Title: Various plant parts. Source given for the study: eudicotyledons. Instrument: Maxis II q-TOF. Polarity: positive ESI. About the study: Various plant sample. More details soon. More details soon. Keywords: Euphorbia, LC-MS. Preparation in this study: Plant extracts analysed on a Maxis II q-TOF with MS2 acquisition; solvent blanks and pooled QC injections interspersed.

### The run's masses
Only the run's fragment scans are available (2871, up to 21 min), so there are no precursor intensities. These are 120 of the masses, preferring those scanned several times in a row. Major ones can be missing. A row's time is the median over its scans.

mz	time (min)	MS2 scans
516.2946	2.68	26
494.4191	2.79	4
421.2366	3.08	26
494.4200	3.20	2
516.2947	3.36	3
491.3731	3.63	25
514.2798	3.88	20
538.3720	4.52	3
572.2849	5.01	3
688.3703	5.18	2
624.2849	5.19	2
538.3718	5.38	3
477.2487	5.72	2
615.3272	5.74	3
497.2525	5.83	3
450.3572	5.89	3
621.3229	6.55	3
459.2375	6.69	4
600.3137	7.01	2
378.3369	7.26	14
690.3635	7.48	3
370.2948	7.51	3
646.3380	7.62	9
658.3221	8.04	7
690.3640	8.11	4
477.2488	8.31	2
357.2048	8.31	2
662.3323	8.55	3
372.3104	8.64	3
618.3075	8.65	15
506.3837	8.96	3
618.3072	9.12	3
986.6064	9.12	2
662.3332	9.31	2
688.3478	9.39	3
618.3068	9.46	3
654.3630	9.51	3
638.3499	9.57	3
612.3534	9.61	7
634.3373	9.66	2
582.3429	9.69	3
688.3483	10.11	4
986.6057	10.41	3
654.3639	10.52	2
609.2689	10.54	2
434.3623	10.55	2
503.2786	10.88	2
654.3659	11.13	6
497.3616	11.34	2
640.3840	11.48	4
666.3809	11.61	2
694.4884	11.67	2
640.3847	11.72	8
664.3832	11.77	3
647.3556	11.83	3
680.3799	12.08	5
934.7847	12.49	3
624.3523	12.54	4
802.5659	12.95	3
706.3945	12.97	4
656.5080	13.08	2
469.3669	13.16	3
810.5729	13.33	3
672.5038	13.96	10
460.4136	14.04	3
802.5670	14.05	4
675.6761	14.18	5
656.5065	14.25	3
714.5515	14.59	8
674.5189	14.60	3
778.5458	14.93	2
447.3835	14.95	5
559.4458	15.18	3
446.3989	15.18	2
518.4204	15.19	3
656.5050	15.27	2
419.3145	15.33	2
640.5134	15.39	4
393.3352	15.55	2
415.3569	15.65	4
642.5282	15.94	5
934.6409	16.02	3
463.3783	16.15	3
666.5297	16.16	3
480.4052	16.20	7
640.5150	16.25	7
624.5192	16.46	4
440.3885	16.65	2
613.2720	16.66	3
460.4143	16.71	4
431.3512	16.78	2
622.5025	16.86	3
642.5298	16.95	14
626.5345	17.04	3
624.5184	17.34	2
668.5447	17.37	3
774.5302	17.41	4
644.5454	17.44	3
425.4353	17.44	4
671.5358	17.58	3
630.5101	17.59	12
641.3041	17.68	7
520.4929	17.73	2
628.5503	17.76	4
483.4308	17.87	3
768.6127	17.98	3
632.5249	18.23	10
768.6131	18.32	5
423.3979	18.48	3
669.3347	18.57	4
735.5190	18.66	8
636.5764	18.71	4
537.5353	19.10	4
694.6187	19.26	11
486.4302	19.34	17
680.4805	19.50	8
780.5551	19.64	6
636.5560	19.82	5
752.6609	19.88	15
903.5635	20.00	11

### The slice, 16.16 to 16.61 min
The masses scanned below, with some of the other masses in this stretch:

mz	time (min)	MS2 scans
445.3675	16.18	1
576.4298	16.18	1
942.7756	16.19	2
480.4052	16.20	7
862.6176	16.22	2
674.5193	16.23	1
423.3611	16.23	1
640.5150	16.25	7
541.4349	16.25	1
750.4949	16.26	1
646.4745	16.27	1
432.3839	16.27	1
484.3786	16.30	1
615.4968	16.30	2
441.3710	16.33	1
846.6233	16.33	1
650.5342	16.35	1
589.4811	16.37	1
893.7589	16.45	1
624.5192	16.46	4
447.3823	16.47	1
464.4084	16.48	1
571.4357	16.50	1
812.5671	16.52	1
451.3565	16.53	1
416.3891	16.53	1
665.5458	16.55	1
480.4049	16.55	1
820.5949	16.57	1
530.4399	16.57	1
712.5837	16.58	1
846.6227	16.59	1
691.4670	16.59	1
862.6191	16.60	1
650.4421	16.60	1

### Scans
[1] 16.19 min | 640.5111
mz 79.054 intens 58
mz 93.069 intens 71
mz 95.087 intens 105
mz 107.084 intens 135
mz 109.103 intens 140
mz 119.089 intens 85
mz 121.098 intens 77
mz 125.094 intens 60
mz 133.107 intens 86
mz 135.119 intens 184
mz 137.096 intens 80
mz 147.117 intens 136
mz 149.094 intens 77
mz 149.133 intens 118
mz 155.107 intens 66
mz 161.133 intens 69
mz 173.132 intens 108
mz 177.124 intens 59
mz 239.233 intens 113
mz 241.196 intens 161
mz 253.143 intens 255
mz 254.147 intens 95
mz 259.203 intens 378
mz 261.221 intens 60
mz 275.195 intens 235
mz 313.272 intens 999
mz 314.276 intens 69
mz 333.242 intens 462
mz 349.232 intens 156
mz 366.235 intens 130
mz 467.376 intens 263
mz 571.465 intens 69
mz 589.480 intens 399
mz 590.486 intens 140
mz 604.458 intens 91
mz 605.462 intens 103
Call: Fragments with one fitting formula: 173.132 C13H17+, 155.107 C9H15O2+, 147.117 C11H15+, 93.069 C7H9+, 79.054 C6H7+. Formula: undetermined. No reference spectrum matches.

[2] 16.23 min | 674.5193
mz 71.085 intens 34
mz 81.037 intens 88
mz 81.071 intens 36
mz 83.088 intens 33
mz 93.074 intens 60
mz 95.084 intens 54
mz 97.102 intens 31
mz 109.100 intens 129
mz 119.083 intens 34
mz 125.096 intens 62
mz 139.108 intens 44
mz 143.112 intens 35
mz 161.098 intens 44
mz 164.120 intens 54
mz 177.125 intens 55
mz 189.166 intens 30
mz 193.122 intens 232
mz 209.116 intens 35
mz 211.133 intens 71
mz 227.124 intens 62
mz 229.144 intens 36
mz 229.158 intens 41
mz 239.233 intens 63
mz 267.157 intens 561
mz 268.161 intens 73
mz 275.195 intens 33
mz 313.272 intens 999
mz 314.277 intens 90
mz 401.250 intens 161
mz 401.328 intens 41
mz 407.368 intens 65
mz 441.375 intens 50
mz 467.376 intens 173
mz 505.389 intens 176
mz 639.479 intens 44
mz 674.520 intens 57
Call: Likely formula C37H68O9 ([M+NH4]+, ion C37H72NO9+). A better scan would help confirm this. (p = 0.89).
Peaks: 109.100 C8H13+; 125.096 C8H13O+; 193.122 C12H17O2+; 211.133 C12H19O3+; 229.158 C16H21O+; 267.157 C15H23O4+; 313.272 C19H37O3+; 401.250 C21H37O7+; 639.479 C37H67O8+ loss of H2O + NH3; 674.520 C37H72NO9+ precursor

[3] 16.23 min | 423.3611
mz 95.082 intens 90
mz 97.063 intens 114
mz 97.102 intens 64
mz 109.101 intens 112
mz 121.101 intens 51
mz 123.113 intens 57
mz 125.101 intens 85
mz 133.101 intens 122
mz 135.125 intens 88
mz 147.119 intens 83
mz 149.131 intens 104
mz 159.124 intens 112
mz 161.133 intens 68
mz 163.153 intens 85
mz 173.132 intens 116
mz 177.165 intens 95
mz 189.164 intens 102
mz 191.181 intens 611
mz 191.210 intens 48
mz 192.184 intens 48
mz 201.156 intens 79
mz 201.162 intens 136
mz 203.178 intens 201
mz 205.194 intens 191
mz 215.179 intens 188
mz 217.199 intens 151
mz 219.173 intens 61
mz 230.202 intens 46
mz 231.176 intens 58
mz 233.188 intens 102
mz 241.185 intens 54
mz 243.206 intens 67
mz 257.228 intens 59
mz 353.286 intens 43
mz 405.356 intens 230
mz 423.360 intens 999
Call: Ion formula C30H47O+; adduct and structure open.

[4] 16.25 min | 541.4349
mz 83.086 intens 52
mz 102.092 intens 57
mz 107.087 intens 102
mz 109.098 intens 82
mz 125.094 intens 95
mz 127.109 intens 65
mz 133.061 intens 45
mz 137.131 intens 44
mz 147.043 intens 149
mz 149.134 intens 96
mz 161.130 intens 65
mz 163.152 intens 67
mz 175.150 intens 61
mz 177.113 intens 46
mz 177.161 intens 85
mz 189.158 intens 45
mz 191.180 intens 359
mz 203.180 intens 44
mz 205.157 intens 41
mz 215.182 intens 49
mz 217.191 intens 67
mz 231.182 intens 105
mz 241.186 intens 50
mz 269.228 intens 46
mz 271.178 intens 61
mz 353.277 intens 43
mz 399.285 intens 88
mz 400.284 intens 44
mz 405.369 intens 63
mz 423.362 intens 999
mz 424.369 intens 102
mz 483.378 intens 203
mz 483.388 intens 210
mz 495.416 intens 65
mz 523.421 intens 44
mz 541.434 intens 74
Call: Tentative composition C34H57N2O3+. (p = 0.81). Class: Prenol lipids.
Peaks: 83.086 C6H11+; 102.092 C5H12NO+; 133.061 C4H9N2O3+; 137.131 C10H17+; 147.043 C9H7O2+; 189.158 C9H21N2O2+; 191.180 C14H23+; 203.180 C15H23+; 205.157 C14H21O+; 217.191 C11H25N2O2+; 271.178 C17H23N2O+; 353.277 C20H37N2O3+; 399.285 C26H39O3+; 400.284 C25H38NO3+; 405.369 C27H49O2+; 423.362 C30H47O+; 424.369 C30H48O+•; 523.421 C34H55N2O2+ loss of H2O; 541.434 C34H57N2O3+ precursor
Possible structures (probability): CC(=O)OC1CCC2(C)C(CCC3(C)C2CC=C2C4C(C)C(C)CCC4(C(=O)NCCN)CCC23C)C1(C)C as [M+H]+ (15%); CC1(C(=O)NCCCCN)CCC2(C)CCC3(C)C(=CC(=O)C4C5(C)CCC(O)C(C)(C)C5CCC43C)C2C1 as [M+H]+ (9%); CC(=O)OC1CCC2(C)C(CCC3(C)C2CC=C2C4CC(C)(C)CCC4(C(=O)NCCN)CCC23C)C1(C)C as [M+H]+ (7%); CC(C)(O)C1CCC(C)(C2CCC3(C)C2C(O)CC2C4(C)CCC(NC(=O)C5CCN5)C(C)(C)C4CCC23C)O1 as [M+H-H2O]+ (3%); none of these (66%)

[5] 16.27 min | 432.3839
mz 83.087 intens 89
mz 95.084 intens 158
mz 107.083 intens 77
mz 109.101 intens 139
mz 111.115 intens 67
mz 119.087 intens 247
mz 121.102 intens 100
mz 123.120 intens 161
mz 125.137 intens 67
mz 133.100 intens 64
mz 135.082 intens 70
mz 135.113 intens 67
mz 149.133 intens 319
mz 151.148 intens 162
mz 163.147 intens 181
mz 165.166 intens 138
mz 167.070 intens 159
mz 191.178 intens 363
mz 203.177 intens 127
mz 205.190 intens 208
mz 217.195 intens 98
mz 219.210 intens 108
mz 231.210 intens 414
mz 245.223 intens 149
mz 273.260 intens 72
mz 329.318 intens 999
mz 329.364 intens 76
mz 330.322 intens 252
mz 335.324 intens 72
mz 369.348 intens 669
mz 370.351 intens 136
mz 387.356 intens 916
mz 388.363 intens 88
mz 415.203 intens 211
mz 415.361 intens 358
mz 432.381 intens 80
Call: Likely formula C28H46O2 ([M+NH4]+, ion C28H50NO2+).

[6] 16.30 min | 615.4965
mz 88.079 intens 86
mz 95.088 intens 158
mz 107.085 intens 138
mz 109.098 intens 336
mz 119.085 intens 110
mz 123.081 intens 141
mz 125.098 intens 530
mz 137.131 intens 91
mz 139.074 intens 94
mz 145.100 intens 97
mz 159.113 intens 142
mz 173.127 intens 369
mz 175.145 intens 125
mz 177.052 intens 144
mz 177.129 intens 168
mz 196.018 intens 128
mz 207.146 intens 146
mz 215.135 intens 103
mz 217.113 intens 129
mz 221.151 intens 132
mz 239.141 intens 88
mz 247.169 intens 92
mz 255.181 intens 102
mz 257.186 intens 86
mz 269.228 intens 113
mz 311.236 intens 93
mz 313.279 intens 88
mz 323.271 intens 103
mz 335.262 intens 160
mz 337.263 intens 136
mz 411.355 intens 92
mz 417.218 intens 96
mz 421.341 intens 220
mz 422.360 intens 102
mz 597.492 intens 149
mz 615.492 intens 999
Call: Tentative composition C39H67O5+. A better scan would help confirm this. Some main peaks are unassigned, so the spectrum may be mixed.

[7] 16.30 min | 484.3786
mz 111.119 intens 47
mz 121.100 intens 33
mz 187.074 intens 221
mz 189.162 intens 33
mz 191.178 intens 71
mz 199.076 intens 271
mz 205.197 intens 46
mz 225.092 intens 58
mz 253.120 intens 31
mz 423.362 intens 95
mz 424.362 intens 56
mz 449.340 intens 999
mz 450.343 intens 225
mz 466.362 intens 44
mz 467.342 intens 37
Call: Tentative composition C31H50NO3+. A better scan would help confirm this. (p = 0.75).
Peaks: 187.074 C12H11O2+; 191.178 C14H23+; 423.362 C30H47O+ loss of CH3NO2; 449.340 C31H45O2+ loss of H2O + NH3
Possible structures for C31H46O3 [M+NH4]+ (probability): CC(=O)Oc1c(C)c(C)c2c(c1C)CCC(C)(CCC=C(C)CCC=C(C)CCC=C(C)C)O2 (44%); CC(=O)Oc1c(C)c(C)c(O)c(CC=C(C)CCC=C(C)CCC=C(C)CCC=C(C)C)c1C (3%); none of these (53%)

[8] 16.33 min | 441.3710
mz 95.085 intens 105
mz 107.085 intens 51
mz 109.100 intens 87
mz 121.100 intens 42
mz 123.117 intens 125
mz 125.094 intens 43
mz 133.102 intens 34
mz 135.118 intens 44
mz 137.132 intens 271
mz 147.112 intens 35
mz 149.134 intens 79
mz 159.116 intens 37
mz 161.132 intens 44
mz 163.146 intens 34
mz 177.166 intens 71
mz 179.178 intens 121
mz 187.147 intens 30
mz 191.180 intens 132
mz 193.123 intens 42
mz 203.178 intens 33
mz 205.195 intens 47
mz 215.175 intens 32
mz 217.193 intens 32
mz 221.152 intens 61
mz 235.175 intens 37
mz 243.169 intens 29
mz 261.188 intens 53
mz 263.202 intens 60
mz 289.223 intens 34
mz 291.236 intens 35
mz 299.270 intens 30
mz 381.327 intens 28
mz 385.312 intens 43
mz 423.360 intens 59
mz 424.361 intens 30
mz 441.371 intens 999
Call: Ion formula C30H49O2+; adduct and structure open. (p = 0.97). Class: Prenol lipids. A better scan would help confirm this.
Peaks: 95.085 C7H11+; 107.085 C8H11+; 109.100 C8H13+; 123.117 C9H15+; 137.132 C10H17+; 159.116 C12H15+; 161.132 C12H17+; 179.178 C13H23+; 187.147 C14H19+; 203.178 C15H23+; 205.195 C15H25+; 221.152 C14H21O2+; 299.270 C22H35+; 423.360 C30H47O+ loss of H2O; 441.371 C30H49O2+ precursor

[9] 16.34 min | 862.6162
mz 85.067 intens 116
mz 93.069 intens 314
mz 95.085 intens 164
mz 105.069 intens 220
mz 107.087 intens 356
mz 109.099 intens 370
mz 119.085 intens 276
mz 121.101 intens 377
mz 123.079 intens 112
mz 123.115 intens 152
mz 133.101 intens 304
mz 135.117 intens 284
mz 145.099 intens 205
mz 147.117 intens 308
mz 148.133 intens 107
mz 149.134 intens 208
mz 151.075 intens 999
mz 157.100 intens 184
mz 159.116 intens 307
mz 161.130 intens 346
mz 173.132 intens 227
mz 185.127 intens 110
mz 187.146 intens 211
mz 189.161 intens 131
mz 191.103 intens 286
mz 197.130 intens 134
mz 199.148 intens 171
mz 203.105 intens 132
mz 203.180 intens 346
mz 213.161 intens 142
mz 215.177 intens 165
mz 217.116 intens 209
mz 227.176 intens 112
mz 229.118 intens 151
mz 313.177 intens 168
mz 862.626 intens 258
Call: Fragments with one fitting formula: 173.132 C13H17+, 159.116 C12H15+, 148.133 C7H18NO2+, 147.117 C11H15+, 135.117 C10H15+, 119.085 C9H11+, 105.069 C8H9+, 95.085 C7H11+, 93.069 C7H9+. Formula: undetermined. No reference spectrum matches.

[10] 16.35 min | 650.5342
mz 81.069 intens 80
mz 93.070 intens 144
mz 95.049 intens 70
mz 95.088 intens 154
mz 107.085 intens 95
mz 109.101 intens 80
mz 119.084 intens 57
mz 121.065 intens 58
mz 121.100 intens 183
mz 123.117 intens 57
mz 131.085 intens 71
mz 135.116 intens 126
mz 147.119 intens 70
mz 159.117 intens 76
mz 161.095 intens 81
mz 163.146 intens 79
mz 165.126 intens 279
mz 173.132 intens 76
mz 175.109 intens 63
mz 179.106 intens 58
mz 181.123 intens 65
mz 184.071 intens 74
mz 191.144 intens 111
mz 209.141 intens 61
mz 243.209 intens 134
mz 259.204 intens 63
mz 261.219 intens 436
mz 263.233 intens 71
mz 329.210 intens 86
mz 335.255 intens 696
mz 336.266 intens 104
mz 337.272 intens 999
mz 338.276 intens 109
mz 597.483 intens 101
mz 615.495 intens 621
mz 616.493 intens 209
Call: Ion formula C39H72NO6+; adduct and structure open. (p = 0.99). Class: Glycerolipids.
Peaks: 81.069 C6H9+; 93.070 C7H9+; 95.049 C6H7O+; 107.085 C8H11+; 109.101 C8H13+; 119.084 C9H11+; 121.065 C8H9O+; 123.117 C9H15+; 131.085 C10H11+; 135.116 C10H15+; 159.117 C12H15+; 161.095 C11H13O+; 165.126 C11H17O+; 173.132 C13H17+; 179.106 C11H15O2+; 243.209 C18H27+; 259.204 C18H27O+; 261.219 C18H29O+; 329.210 C21H29O3+; 335.255 C21H35O3+; 336.266 C24H34N+; 337.272 C21H37O3+; 597.483 C39H65O4+ loss of 2 H2O + NH3; 615.495 C39H67O5+ loss of H2O + NH3; 616.493 C38H66NO5+

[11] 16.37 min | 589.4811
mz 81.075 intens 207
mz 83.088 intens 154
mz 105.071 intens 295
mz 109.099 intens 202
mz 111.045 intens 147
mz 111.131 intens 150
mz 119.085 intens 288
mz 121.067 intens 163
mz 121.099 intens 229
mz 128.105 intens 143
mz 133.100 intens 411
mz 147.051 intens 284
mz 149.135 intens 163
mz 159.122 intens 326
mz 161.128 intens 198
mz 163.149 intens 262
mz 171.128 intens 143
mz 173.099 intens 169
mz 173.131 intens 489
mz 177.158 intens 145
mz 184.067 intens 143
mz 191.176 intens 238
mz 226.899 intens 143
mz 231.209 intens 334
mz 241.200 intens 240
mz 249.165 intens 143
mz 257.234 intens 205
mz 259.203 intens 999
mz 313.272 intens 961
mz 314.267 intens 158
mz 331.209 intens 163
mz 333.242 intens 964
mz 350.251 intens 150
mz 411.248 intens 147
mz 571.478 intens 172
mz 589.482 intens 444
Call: Ion formula C37H65O5+; adduct and structure open. A better scan would help confirm this. Some main peaks are unassigned, so the spectrum may be mixed.

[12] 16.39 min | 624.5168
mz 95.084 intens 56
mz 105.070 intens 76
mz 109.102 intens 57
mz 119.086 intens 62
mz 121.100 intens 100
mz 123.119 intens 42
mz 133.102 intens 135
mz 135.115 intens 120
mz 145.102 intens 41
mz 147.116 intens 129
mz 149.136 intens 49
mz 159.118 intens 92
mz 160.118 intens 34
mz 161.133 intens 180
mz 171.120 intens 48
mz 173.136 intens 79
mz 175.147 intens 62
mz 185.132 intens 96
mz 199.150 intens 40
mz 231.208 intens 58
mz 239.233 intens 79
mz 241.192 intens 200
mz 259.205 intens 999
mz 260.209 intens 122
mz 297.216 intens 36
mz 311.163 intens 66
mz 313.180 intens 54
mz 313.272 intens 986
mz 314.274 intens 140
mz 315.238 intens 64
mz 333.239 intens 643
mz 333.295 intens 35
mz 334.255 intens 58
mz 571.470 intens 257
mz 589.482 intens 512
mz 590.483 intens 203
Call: Tentative composition C37H70NO6+.
Peaks: 95.084 C7H11+; 105.070 C8H9+; 119.086 C9H11+; 135.115 C10H15+; 147.116 C11H15+; 175.147 C13H19+; 185.132 C14H17+; 259.205 C18H27O+; 313.180 C20H25O3+; 313.272 C19H37O3+; 333.239 C21H33O3+; 571.470 C37H63O4+ loss of 2 H2O + NH3; 589.482 C37H65O5+ loss of H2O + NH3

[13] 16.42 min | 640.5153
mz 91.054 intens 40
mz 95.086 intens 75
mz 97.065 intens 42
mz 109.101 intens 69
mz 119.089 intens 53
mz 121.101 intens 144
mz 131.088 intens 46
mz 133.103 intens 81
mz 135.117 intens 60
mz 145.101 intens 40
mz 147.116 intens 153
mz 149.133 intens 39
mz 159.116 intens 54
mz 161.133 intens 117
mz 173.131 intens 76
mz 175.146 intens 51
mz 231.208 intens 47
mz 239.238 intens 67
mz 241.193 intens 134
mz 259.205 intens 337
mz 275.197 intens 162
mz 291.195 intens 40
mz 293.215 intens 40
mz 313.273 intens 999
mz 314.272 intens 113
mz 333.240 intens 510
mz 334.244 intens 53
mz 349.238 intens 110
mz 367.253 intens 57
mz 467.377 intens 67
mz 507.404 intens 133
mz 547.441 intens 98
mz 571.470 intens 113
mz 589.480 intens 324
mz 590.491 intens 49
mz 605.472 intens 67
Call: Tentative composition C37H70NO7+. A better scan would help confirm this. (p = 0.60).
Peaks: 91.054 C7H7+; 97.065 C6H9O+; 109.101 C8H13+; 135.117 C10H15+; 145.101 C11H13+; 147.116 C11H15+; 159.116 C12H15+; 173.131 C13H17+; 241.193 C18H25+; 259.205 C18H27O+; 291.195 C18H27O3+; 313.273 C19H37O3+; 333.240 C21H33O3+; 349.238 C21H33O4+; 507.404 C31H55O5+; 605.472 C37H65O6+ loss of H2O + NH3

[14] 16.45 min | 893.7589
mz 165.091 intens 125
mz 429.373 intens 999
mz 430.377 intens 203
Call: Ion formula C58H101O6+; adduct and structure open. (p = 0.97).
Peaks: 165.091 C10H13O2+; 429.373 C29H49O2+

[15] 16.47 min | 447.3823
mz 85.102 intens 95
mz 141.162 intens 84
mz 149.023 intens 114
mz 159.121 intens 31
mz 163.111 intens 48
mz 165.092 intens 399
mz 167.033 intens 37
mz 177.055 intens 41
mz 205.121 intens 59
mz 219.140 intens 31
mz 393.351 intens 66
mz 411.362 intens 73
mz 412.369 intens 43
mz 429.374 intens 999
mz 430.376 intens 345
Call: [M+H]+ of C29H50O3; a weak lead is Tocopherylquinone, CC1=C(C)C(=O)C(CCC(C)(O)CCCC(C)CCCC(C)CCCC(C)C)=C(C)C1=O or something close to it. (p = 0.54).
Peaks: 85.102 C6H13+; 141.162 C10H21+; 163.111 C11H15O+; 205.121 C13H17O2+; 393.351 C29H45+ loss of 3 H2O; 411.362 C29H47O+ loss of 2 H2O; 429.374 C29H49O2+ loss of H2O

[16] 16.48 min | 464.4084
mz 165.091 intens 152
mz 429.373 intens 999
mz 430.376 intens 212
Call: Elutes with scan 15, and together they fit one molecule, C29H50O3, as [M+H]+ there and [M+NH4]+ here. That would make the ion C29H54NO3+.
Peaks: 165.091 C10H13O2+; 429.373 C29H49O2+ loss of H2O + NH3

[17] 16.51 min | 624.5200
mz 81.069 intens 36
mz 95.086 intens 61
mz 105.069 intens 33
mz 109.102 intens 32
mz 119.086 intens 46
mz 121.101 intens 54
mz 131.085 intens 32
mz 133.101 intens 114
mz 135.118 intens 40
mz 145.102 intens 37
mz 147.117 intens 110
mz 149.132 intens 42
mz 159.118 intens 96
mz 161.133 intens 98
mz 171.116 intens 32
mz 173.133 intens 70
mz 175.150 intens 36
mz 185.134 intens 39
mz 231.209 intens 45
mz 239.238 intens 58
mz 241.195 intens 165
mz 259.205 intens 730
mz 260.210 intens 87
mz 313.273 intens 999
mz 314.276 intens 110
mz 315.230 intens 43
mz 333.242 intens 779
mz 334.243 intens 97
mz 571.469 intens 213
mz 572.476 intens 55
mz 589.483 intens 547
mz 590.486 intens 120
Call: Tentative composition C37H70NO6+.
Peaks: 95.086 C7H11+; 147.117 C11H15+; 149.132 C11H17+; 161.133 C12H17+; 173.133 C13H17+; 231.209 C17H27+; 241.195 C18H25+; 259.205 C18H27O+; 313.273 C19H37O3+; 315.230 C21H31O2+; 333.242 C21H33O3+; 571.469 C37H63O4+ loss of 2 H2O + NH3; 589.483 C37H65O5+ loss of H2O + NH3

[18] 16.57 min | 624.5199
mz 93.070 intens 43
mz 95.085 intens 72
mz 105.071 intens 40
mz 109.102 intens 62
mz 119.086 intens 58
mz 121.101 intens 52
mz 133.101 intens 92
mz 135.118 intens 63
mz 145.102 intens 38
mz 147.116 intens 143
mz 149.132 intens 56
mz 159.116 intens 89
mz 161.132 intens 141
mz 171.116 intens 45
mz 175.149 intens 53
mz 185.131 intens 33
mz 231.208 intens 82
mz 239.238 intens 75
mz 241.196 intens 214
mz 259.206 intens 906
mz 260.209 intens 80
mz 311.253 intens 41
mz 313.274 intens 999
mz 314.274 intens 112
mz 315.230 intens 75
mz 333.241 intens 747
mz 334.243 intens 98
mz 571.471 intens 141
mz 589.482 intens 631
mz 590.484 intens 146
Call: Tentative composition C37H70NO6+.
Peaks: 93.070 C7H9+; 95.085 C7H11+; 109.102 C8H13+; 119.086 C9H11+; 147.116 C11H15+; 149.132 C11H17+; 159.116 C12H15+; 161.132 C12H17+; 171.116 C13H15+; 259.206 C18H27O+; 313.274 C19H37O3+; 315.230 C21H31O2+; 333.241 C21H33O3+; 571.471 C37H63O4+ loss of 2 H2O + NH3; 589.482 C37H65O5+ loss of H2O + NH3

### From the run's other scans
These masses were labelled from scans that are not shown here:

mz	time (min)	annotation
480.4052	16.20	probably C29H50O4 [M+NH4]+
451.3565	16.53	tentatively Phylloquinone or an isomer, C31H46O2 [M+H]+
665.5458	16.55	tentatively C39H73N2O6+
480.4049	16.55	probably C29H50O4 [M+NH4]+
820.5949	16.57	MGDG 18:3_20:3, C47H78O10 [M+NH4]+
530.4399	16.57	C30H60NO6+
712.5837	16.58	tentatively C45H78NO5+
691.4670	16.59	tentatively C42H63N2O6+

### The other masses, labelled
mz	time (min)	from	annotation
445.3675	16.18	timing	probably [M+H-H2O]+ of the molecule that gives 480.4052 (C29H50O4)
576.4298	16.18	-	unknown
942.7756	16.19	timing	probably [2M+NH4]+ of the molecule that gives 480.4052 (C29H50O4)
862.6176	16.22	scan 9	unknown
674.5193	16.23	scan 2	probably C37H68O9 [M+NH4]+
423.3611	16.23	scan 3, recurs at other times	probably C30H47O+ (perhaps background, or a peak's tail)
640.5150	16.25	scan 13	tentatively C37H70NO7+
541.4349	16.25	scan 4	tentatively C34H57N2O3+
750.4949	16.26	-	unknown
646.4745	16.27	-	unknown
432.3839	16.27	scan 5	probably C28H46O2 [M+NH4]+
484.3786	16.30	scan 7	tentatively C31H50NO3+
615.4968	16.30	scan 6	tentatively C39H67O5+ (the spectrum may be mixed)
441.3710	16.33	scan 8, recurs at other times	probably C30H49O2+ (perhaps background, or a peak's tail)
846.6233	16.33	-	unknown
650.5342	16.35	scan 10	C39H72NO6+
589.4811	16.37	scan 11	probably C37H65O5+ (the spectrum may be mixed)
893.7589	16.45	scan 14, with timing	probably [2M+H]+ of the molecule that gives 447.3823 (tentatively Tocopherylquinone or an isomer)
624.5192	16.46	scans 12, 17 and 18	tentatively C37H70NO6+
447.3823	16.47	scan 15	tentatively Tocopherylquinone or an isomer, C29H50O3 [M+H]+
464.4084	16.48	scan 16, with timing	probably [M+NH4]+ of the molecule that gives 447.3823 (tentatively Tocopherylquinone or an isomer)
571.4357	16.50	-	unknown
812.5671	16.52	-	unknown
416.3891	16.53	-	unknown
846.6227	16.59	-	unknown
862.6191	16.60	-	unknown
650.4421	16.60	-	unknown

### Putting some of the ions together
- At 16.20 min, 3 masses probably come from one molecule, C29H50O4: 480.4052 [M+NH4]+, 445.3675 [M+H-H2O]+ and 942.7756 [2M+NH4]+.
- At 16.47 min, 3 masses probably come from one molecule, tentatively Tocopherylquinone or an isomer (C29H50O3): 447.3823 [M+H]+, 464.4084 [M+NH4]+ and 893.7589 [2M+H]+.